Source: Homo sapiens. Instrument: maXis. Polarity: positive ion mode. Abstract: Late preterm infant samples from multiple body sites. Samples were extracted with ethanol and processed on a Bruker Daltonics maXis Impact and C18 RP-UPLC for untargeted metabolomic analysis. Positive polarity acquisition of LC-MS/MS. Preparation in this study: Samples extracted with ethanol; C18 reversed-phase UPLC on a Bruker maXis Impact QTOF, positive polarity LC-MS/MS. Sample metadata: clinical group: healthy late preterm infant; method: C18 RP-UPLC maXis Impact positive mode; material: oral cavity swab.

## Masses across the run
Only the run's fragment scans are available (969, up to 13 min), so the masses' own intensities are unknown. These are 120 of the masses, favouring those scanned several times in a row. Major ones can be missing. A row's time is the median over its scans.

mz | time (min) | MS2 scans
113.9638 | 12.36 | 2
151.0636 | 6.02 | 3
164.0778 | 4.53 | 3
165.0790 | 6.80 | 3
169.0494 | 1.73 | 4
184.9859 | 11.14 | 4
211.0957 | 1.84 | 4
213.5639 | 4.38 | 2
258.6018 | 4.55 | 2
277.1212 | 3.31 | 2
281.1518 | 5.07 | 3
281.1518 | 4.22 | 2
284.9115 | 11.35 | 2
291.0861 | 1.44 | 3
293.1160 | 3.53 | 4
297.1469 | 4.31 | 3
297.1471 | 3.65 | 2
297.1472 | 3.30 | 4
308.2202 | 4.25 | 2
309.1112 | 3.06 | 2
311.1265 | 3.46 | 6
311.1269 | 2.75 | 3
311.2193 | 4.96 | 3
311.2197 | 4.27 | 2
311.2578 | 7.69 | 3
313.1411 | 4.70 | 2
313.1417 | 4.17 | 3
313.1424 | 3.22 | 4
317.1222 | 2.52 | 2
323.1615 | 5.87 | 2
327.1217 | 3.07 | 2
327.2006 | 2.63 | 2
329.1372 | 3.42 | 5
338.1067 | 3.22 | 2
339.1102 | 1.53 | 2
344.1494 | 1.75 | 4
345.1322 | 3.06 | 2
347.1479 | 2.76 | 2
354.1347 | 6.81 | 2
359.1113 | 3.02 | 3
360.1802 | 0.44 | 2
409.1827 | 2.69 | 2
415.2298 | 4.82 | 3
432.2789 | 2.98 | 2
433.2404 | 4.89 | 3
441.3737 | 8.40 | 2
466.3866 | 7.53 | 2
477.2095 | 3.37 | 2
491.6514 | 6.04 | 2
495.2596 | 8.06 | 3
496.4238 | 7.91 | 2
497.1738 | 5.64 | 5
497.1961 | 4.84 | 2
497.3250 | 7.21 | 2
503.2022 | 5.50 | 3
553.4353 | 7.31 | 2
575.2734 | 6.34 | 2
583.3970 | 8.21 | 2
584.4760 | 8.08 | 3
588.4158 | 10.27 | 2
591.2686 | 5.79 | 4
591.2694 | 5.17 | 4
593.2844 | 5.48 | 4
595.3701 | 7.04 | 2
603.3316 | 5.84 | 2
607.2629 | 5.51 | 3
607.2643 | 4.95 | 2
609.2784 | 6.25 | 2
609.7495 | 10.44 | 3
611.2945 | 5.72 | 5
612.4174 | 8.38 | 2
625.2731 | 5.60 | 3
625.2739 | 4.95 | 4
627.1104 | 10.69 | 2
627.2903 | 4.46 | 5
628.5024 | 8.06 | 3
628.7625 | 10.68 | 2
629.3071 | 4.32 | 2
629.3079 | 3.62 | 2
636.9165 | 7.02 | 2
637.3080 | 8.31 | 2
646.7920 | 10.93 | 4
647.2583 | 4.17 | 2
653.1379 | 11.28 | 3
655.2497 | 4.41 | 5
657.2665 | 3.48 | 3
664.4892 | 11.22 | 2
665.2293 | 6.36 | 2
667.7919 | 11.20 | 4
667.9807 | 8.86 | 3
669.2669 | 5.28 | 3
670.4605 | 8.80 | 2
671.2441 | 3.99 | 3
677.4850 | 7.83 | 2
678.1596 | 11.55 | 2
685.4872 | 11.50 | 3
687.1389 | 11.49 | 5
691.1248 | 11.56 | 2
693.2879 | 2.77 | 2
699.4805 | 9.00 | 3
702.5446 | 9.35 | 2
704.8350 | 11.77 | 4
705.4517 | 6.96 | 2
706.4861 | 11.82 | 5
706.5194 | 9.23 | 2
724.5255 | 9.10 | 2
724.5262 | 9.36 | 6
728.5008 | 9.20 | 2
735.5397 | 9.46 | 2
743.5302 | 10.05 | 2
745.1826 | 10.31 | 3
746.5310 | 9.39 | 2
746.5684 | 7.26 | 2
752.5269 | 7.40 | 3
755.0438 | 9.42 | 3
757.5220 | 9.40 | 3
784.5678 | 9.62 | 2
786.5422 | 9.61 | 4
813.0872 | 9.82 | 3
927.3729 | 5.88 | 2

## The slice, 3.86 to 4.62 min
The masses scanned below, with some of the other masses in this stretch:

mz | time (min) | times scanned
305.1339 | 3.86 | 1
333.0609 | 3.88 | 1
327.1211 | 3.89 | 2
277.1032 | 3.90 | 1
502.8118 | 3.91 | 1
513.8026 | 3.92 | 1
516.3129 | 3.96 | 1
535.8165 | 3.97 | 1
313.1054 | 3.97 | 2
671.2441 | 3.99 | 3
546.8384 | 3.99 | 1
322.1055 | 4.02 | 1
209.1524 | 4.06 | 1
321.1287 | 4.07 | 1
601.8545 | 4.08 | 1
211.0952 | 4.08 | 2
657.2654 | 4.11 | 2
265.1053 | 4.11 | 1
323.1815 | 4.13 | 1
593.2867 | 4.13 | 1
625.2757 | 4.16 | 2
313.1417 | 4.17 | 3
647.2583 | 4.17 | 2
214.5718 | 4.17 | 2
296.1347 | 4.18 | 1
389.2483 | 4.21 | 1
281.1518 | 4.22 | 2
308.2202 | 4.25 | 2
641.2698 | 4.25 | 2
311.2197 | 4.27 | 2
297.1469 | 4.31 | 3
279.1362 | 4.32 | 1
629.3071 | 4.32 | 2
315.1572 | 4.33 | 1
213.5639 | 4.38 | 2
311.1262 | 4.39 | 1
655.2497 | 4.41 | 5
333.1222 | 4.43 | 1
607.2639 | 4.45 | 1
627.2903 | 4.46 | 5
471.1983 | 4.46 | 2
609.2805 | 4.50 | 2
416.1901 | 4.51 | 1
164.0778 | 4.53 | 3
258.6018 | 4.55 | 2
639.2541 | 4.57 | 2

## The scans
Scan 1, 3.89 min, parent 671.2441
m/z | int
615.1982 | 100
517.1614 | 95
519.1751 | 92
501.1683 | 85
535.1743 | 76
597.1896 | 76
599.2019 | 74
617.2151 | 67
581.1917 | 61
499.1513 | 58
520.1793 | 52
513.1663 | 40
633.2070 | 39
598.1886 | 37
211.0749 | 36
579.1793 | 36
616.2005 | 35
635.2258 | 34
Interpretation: Precursor loses 2 H2O to 635.2258, 3 H2O to 617.2151.

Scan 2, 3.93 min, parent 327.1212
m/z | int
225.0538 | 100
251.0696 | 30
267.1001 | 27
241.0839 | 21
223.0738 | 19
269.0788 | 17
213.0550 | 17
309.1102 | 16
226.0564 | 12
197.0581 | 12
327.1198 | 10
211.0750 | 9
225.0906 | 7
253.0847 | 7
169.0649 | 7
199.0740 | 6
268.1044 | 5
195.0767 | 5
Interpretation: Composition C19H19O5+; not identified further. This scan alone may not settle the call. Confidence 0.92.
Peaks:
  169.0649 C12H9O+
  197.0581 C13H9O2+
  199.0740 C13H11O2+
  211.0750 C14H11O2+
  213.0550 C13H9O3+
  223.0738 C15H11O2+
  225.0538 C14H9O3+
  225.0906 C15H13O2+
  241.0839 C15H13O3+
  251.0696 C16H11O3+
  253.0847 C16H13O3+
  267.1001 C17H15O3+
  269.0788 C16H13O4+
  309.1102 C19H17O4+
  327.1198 C19H19O5+ precursor

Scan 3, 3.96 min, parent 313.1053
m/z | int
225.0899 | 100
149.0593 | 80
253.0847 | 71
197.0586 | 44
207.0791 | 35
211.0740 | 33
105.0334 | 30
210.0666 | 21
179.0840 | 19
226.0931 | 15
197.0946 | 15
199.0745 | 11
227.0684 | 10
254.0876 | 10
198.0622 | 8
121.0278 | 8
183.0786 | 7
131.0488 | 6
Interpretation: Precursor loses C2H4O2 to 253.0847. Ranked ion formulas (unconfirmed): C10H21N2O7S+ 0.33.

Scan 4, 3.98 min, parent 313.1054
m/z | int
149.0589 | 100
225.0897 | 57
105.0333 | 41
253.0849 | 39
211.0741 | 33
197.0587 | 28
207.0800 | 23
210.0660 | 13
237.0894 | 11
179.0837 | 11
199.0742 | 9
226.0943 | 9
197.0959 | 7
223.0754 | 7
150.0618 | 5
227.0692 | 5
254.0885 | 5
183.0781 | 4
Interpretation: Likely formula C18H16O5 ([M+H]+, ion C18H17O5+). Confidence 0.81.
Peaks:
  105.0333 C7H5O+
  149.0589 C9H9O2+
  179.0837 C14H11+
  183.0781 C13H11O+
  197.0587 C13H9O2+
  197.0959 C14H13O+
  199.0742 C13H11O2+
  207.0800 C15H11O+
  211.0741 C14H11O2+
  223.0754 C15H11O2+
  225.0897 C15H13O2+
  227.0692 C14H11O3+
  237.0894 C16H13O2+
  253.0849 C16H13O3+

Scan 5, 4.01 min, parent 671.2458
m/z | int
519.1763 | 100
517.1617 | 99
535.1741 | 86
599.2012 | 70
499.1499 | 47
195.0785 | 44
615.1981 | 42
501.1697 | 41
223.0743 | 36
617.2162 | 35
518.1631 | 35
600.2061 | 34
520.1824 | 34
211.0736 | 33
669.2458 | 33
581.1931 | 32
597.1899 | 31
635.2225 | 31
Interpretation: Precursor loses 2 H2O to 635.2225, 3 H2O to 617.2162.

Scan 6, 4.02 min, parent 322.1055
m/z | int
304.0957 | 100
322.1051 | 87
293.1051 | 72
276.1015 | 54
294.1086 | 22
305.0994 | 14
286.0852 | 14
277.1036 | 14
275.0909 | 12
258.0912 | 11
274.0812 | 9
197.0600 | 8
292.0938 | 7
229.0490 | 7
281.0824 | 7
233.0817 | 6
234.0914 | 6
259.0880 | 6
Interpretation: Best ion formula, uncertain: C19H16NO4+. Confidence 0.59.
Peaks:
  197.0600 C13H9O2+
  229.0490 C13H9O4+
  233.0817 C13H13O4+
  234.0914 C16H12NO+
  258.0912 C18H12NO+
  276.1015 C18H14NO2+
  281.0824 C17H13O4+
  286.0852 C19H12NO2+
  292.0938 C18H14NO3+
  304.0957 C19H14NO3+
  322.1051 C19H16NO4+ precursor

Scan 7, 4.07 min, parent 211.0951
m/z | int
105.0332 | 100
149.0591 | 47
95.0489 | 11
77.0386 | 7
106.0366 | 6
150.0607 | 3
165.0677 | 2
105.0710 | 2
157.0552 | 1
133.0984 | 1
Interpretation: [M+H]+ of C11H14O4, probably 2-(2-Hydroxyethoxy)ethyl benzoate, O=C(OCCOCCO)c1ccccc1. Confidence 0.75.
Peaks:
  77.0386 C6H5+ phenyl
  95.0489 C6H7O+
  105.0332 C7H5O+ benzoyl
  149.0591 C9H9O2+ (piece *CCOC(=O)c1ccccc1)
Structure candidates for C11H14O4 [M+H]+, most likely first:
  2-(2-Hydroxyethoxy)ethyl benzoate, O=C(OCCOCCO)c1ccccc1, p=0.75
  not listed, p=0.25

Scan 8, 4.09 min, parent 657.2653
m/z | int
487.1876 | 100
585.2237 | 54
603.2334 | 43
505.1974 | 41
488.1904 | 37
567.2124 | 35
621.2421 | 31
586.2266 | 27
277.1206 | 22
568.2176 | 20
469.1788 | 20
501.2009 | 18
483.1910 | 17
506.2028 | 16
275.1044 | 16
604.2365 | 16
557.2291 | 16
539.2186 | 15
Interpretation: Precursor loses 2 H2O to 621.2421, 3 H2O to 603.2334. Ranked ion formulas (unconfirmed): C33H41N2O12+ 0.22.

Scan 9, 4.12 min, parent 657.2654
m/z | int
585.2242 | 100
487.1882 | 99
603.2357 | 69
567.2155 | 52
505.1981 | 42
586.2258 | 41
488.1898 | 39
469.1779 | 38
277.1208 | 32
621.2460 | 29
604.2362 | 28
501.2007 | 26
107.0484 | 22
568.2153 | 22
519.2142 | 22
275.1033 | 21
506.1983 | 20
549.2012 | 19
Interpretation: Precursor loses 2 H2O to 621.2460, 3 H2O to 603.2357.

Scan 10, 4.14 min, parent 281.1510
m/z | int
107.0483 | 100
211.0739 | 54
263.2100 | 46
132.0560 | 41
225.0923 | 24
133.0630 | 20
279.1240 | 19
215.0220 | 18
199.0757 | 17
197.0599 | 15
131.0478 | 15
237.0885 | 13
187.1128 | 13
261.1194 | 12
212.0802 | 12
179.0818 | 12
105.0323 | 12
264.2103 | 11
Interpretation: Best ion formula, uncertain: C19H21O2+. This scan alone may not settle the call. Confidence 0.89.
Peaks:
  105.0323 C7H5O+
  107.0483 C7H7O+
  131.0478 C9H7O+
  133.0630 C9H9O+
  187.1128 C13H15O+
  197.0599 C13H9O2+
  199.0757 C13H11O2+
  211.0739 C14H11O2+
  225.0923 C15H13O2+
  237.0885 C16H13O2+

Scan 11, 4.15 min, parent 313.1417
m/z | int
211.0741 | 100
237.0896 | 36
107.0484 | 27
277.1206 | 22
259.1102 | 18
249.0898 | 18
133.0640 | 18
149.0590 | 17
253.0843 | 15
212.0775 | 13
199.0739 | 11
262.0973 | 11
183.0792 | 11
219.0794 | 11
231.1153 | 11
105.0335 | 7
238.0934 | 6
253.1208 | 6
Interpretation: Likely formula C19H20O4 ([M+H]+, ion C19H21O4+). Confidence 0.80.
Peaks:
  105.0335 C7H5O+
  107.0484 C7H7O+
  133.0640 C9H9O+
  149.0590 C9H9O2+
  183.0792 C13H11O+
  199.0739 C13H11O2+
  211.0741 C14H11O2+
  219.0794 C16H11O+
  231.1153 C18H15+
  237.0896 C16H13O2+
  249.0898 C17H13O2+
  253.0843 C16H13O3+
  253.1208 C17H17O2+
  259.1102 C19H15O+
  277.1206 C19H17O2+

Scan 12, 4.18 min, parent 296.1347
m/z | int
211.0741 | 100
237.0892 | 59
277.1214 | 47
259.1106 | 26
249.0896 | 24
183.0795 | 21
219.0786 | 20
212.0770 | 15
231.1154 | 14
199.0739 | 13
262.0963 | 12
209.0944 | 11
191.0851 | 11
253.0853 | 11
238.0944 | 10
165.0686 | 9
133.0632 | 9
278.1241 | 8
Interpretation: Probably not a sample metabolite as such: calcium adduct ion, CaC10H26NO6+. Confidence 0.76.

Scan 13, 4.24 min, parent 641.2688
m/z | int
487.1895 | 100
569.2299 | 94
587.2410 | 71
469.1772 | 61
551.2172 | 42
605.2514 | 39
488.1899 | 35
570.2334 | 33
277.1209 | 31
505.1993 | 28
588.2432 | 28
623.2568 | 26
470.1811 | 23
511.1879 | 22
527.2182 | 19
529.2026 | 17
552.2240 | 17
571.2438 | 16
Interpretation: Precursor loses H2O to 623.2568. Ranked ion formulas (unconfirmed): C33H41N2O11+ 0.13.

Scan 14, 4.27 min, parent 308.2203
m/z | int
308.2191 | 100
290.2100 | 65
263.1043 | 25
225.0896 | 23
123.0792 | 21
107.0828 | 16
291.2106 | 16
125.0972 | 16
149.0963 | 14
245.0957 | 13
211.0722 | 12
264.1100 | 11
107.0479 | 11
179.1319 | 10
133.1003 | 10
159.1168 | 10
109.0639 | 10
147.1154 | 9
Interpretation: Best ion formula, uncertain: C18H30NO3+. Confidence 0.68.
Peaks:
  107.0479 C7H7O+
  109.0639 C7H9O+
  123.0792 C8H11O+
  125.0972 C8H13O+
  133.1003 C10H13+
  147.1154 C11H15+
  149.0963 C10H13O+
  159.1168 C12H15+
  290.2100 C18H28NO2+
  308.2191 C18H30NO3+ precursor

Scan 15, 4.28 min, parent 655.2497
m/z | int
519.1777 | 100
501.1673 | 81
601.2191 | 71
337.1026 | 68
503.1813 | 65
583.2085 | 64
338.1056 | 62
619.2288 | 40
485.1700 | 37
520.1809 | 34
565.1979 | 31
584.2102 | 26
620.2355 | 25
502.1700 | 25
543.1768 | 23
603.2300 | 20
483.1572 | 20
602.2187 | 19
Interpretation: Precursor loses 2 H2O to 619.2288, 3 H2O to 601.2191. Ranked ion formulas (unconfirmed): C45H35O5+ 0.23.

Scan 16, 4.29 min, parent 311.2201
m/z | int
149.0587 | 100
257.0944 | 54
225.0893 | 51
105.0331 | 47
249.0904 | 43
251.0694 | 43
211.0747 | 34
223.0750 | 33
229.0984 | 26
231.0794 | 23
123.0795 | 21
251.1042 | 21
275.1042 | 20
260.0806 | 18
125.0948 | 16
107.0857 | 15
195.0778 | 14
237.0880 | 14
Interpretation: Composition C18H31O4+; not identified further. This scan alone may not settle the call. Much of the strong signal is not assigned to this ion.

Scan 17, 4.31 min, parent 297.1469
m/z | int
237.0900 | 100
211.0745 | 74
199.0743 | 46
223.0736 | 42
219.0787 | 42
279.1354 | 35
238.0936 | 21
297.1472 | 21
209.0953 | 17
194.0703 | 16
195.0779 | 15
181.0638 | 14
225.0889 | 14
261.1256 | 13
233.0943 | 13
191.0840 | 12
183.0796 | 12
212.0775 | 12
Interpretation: Likely formula C19H20O3 ([M+H]+, ion C19H21O3+). Confidence 0.87.
Peaks:
  181.0638 C13H9O+
  183.0796 C13H11O+
  191.0840 C15H11+
  195.0779 C14H11O+
  199.0743 C13H11O2+
  209.0953 C15H13O+
  211.0745 C14H11O2+
  219.0787 C16H11O+
  223.0736 C15H11O2+
  225.0889 C15H13O2+
  233.0943 C17H13O+
  237.0900 C16H13O2+
  261.1256 C19H17O+
  279.1354 C19H19O2+
  297.1472 C19H21O3+ precursor

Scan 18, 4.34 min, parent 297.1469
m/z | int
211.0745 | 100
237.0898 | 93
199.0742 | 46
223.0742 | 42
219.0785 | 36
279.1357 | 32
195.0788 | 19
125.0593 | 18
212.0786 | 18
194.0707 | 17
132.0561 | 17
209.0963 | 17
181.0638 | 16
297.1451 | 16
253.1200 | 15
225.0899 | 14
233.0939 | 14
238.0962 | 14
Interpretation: Likely formula C19H20O3 ([M+H]+, ion C19H21O3+). Confidence 0.85.
Peaks:
  125.0593 C7H9O2+
  181.0638 C13H9O+
  195.0788 C14H11O+
  199.0742 C13H11O2+
  209.0963 C15H13O+
  211.0745 C14H11O2+
  219.0785 C16H11O+
  223.0742 C15H11O2+
  225.0899 C15H13O2+
  233.0939 C17H13O+
  237.0898 C16H13O2+
  253.1200 C17H17O2+
  279.1357 C19H19O2+
  297.1451 C19H21O3+ precursor

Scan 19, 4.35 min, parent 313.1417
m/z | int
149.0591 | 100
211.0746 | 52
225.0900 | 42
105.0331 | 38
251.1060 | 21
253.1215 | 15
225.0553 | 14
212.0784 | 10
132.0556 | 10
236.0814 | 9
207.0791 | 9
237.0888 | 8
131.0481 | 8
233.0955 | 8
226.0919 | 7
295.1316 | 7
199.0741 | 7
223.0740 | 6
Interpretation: Best ion formula, uncertain: C19H21O4+. Confidence 0.51.
Peaks:
  105.0331 C7H5O+
  131.0481 C9H7O+
  149.0591 C9H9O2+
  199.0741 C13H11O2+
  207.0791 C15H11O+
  211.0746 C14H11O2+
  223.0740 C15H11O2+
  225.0553 C14H9O3+
  225.0900 C15H13O2+
  233.0955 C17H13O+
  237.0888 C16H13O2+
  251.1060 C17H15O2+
  253.1215 C17H17O2+
  295.1316 C19H19O3+

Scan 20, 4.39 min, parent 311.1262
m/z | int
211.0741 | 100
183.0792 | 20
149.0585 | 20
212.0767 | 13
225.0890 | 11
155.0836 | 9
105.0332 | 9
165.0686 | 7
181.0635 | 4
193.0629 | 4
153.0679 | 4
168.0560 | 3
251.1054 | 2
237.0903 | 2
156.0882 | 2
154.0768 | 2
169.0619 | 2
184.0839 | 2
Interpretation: Likely formula C19H18O4 ([M+H]+, ion C19H19O4+). Confidence 0.72.
Peaks:
  105.0332 C7H5O+
  149.0585 C9H9O2+
  155.0836 C12H11+
  165.0686 C13H9+
  181.0635 C13H9O+
  183.0792 C13H11O+
  211.0741 C14H11O2+
  225.0890 C15H13O2+
Structure candidates for C19H18O4 [M+H]+, most likely first:
  O=C1CCc2ccc(O)c(c2)-c2cc(ccc2O)CCC(=O)C1 (in silico), p=0.07
  O=C1C=CC(O)Cc2ccc(O)c(c2)-c2cc(ccc2O)CC1, p=0.06
  not listed, p=0.87

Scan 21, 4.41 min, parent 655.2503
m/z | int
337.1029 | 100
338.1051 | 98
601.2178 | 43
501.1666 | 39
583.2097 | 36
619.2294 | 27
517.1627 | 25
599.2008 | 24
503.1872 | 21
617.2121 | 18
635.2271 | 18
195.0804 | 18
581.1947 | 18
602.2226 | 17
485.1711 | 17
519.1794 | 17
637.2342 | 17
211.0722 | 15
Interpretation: Precursor loses H2O to 637.2342, 2 H2O to 619.2294, 3 H2O to 601.2178.

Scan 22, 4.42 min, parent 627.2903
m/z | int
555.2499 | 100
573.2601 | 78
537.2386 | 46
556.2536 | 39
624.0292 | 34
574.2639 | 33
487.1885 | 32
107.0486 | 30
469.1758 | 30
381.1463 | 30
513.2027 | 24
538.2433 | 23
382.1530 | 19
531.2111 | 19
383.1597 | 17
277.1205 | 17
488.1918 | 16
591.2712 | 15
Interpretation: Precursor loses 2 H2O to 591.2712, 3 H2O to 573.2601.

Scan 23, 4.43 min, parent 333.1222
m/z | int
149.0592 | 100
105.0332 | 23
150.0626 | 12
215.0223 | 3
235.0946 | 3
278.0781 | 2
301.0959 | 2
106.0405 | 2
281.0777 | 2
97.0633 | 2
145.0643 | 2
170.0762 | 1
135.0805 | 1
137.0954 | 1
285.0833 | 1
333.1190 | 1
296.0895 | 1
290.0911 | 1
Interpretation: Ranked ion formulas (unconfirmed): C13H22N2O6P+ 0.22.

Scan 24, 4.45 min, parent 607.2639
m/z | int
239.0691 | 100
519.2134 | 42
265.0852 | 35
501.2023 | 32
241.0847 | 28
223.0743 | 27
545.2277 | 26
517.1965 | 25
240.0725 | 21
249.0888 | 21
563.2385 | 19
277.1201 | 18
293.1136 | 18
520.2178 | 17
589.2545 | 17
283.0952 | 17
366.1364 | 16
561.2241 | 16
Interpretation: Precursor loses H2O to 589.2545, C2H6O to 561.2241. Ranked ion formulas (unconfirmed): C33H39N2O9+ 0.13.

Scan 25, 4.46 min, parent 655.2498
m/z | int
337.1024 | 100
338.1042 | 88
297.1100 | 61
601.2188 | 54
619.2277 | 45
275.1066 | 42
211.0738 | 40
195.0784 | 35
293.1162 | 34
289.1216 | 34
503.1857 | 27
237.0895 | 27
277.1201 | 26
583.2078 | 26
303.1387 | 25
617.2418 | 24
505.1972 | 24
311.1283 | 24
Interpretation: Precursor loses 2 H2O to 619.2277, 3 H2O to 601.2188. Ranked ion formulas (unconfirmed): C36H40NaO10+ 0.35; C33H39N2O12+ 0.11.

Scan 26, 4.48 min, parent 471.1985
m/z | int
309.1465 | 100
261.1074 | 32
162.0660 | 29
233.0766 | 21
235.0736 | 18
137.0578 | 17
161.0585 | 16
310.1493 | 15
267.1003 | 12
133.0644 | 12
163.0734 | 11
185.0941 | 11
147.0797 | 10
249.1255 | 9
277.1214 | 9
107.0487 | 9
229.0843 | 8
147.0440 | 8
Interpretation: Likely formula C24H32O8 ([M+Na]+, ion C24H32NaO8+). This scan alone may not settle the call. Confidence 0.76.
Peaks:
  107.0487 C7H7O+
  133.0644 C9H9O+
  147.0440 C9H7O2+
  233.0766 C11H14NaO4+
  261.1074 C13H18NaO4+
  277.1214 C17H18NaO2+
  309.1465 C18H22NaO3+

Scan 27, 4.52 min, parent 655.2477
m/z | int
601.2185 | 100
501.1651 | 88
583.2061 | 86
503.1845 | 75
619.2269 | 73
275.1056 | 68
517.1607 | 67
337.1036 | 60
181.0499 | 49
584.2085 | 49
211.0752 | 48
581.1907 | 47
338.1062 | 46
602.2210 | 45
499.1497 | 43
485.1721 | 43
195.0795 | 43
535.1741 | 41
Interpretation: Precursor loses 2 H2O to 619.2269, 3 H2O to 601.2185.

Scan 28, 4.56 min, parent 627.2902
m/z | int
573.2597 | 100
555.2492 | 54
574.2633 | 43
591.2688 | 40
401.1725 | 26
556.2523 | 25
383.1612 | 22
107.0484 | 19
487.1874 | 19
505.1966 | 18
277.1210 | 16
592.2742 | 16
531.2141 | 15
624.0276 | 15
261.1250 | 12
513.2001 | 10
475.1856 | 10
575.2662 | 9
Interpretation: Precursor loses 2 H2O to 591.2688, 3 H2O to 573.2597. Ranked ion formulas (unconfirmed): C33H43N2O10+ 0.14.

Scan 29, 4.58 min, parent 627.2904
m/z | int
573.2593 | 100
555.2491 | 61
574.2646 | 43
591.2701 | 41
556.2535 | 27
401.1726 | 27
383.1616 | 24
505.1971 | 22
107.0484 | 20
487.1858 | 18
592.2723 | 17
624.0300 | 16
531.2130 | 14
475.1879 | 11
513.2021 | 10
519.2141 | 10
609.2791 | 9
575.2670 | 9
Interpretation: Precursor loses 2 H2O to 591.2701, 3 H2O to 573.2593. Ranked ion formulas (unconfirmed): C33H43N2O10+ 0.15.

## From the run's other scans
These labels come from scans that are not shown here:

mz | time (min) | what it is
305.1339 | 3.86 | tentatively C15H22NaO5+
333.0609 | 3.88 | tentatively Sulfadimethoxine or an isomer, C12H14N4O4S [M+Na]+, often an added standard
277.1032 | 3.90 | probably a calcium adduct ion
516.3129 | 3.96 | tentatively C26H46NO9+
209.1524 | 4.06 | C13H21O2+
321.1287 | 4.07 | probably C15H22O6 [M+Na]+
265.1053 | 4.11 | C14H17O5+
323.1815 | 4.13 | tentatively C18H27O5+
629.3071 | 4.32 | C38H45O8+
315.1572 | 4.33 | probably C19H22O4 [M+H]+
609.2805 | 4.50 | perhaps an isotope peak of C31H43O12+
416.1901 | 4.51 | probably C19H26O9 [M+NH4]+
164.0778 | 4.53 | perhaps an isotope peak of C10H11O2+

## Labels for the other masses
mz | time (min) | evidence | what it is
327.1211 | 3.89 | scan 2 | probably C19H19O5+
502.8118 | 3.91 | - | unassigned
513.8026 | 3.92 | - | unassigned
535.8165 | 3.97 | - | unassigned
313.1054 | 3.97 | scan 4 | probably C18H16O5 [M+H]+
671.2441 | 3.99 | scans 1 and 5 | unassigned
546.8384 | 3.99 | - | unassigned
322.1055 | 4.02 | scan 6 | tentatively C19H16NO4+
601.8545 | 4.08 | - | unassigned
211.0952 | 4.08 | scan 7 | likely 2-(2-Hydroxyethoxy)ethyl benzoate, C11H14O4 [M+H]+, usually a lab contaminant
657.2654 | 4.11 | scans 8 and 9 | unassigned
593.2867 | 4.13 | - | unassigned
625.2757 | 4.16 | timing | probably [2M+H]+ of the molecule that gives 313.1417 (C19H20O4)
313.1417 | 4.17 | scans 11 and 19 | probably C19H20O4 [M+H]+
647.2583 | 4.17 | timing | probably [2M+Na]+ of the molecule that gives 313.1417 (C19H20O4)
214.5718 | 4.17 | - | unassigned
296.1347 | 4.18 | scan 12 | probably a calcium adduct ion
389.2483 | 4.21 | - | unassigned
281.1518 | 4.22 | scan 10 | tentatively C19H21O2+
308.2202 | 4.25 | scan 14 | tentatively C18H30NO3+
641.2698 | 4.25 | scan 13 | unassigned
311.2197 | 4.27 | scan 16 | probably C18H31O4+ (the spectrum may be mixed)
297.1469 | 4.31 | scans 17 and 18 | probably C19H20O3 [M+H]+
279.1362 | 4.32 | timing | probably [M+H-2H2O]+ of the molecule that gives 315.1572 (C19H22O4)
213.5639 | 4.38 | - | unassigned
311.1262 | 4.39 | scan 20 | probably C19H18O4 [M+H]+
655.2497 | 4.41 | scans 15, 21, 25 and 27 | unassigned
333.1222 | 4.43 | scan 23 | unassigned
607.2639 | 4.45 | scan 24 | unassigned
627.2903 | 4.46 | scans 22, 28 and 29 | unassigned
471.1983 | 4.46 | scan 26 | probably C24H32O8 [M+Na]+
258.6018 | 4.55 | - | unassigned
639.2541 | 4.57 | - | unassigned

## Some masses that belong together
- At 4.17 min, 3 masses probably come from one molecule, C19H20O4: 313.1417 [M+H]+, 625.2757 [2M+H]+ and 647.2583 [2M+Na]+.
- At 4.33 min, 2 masses probably come from one molecule, C19H22O4: 315.1572 [M+H]+ and 279.1362 [M+H-2H2O]+.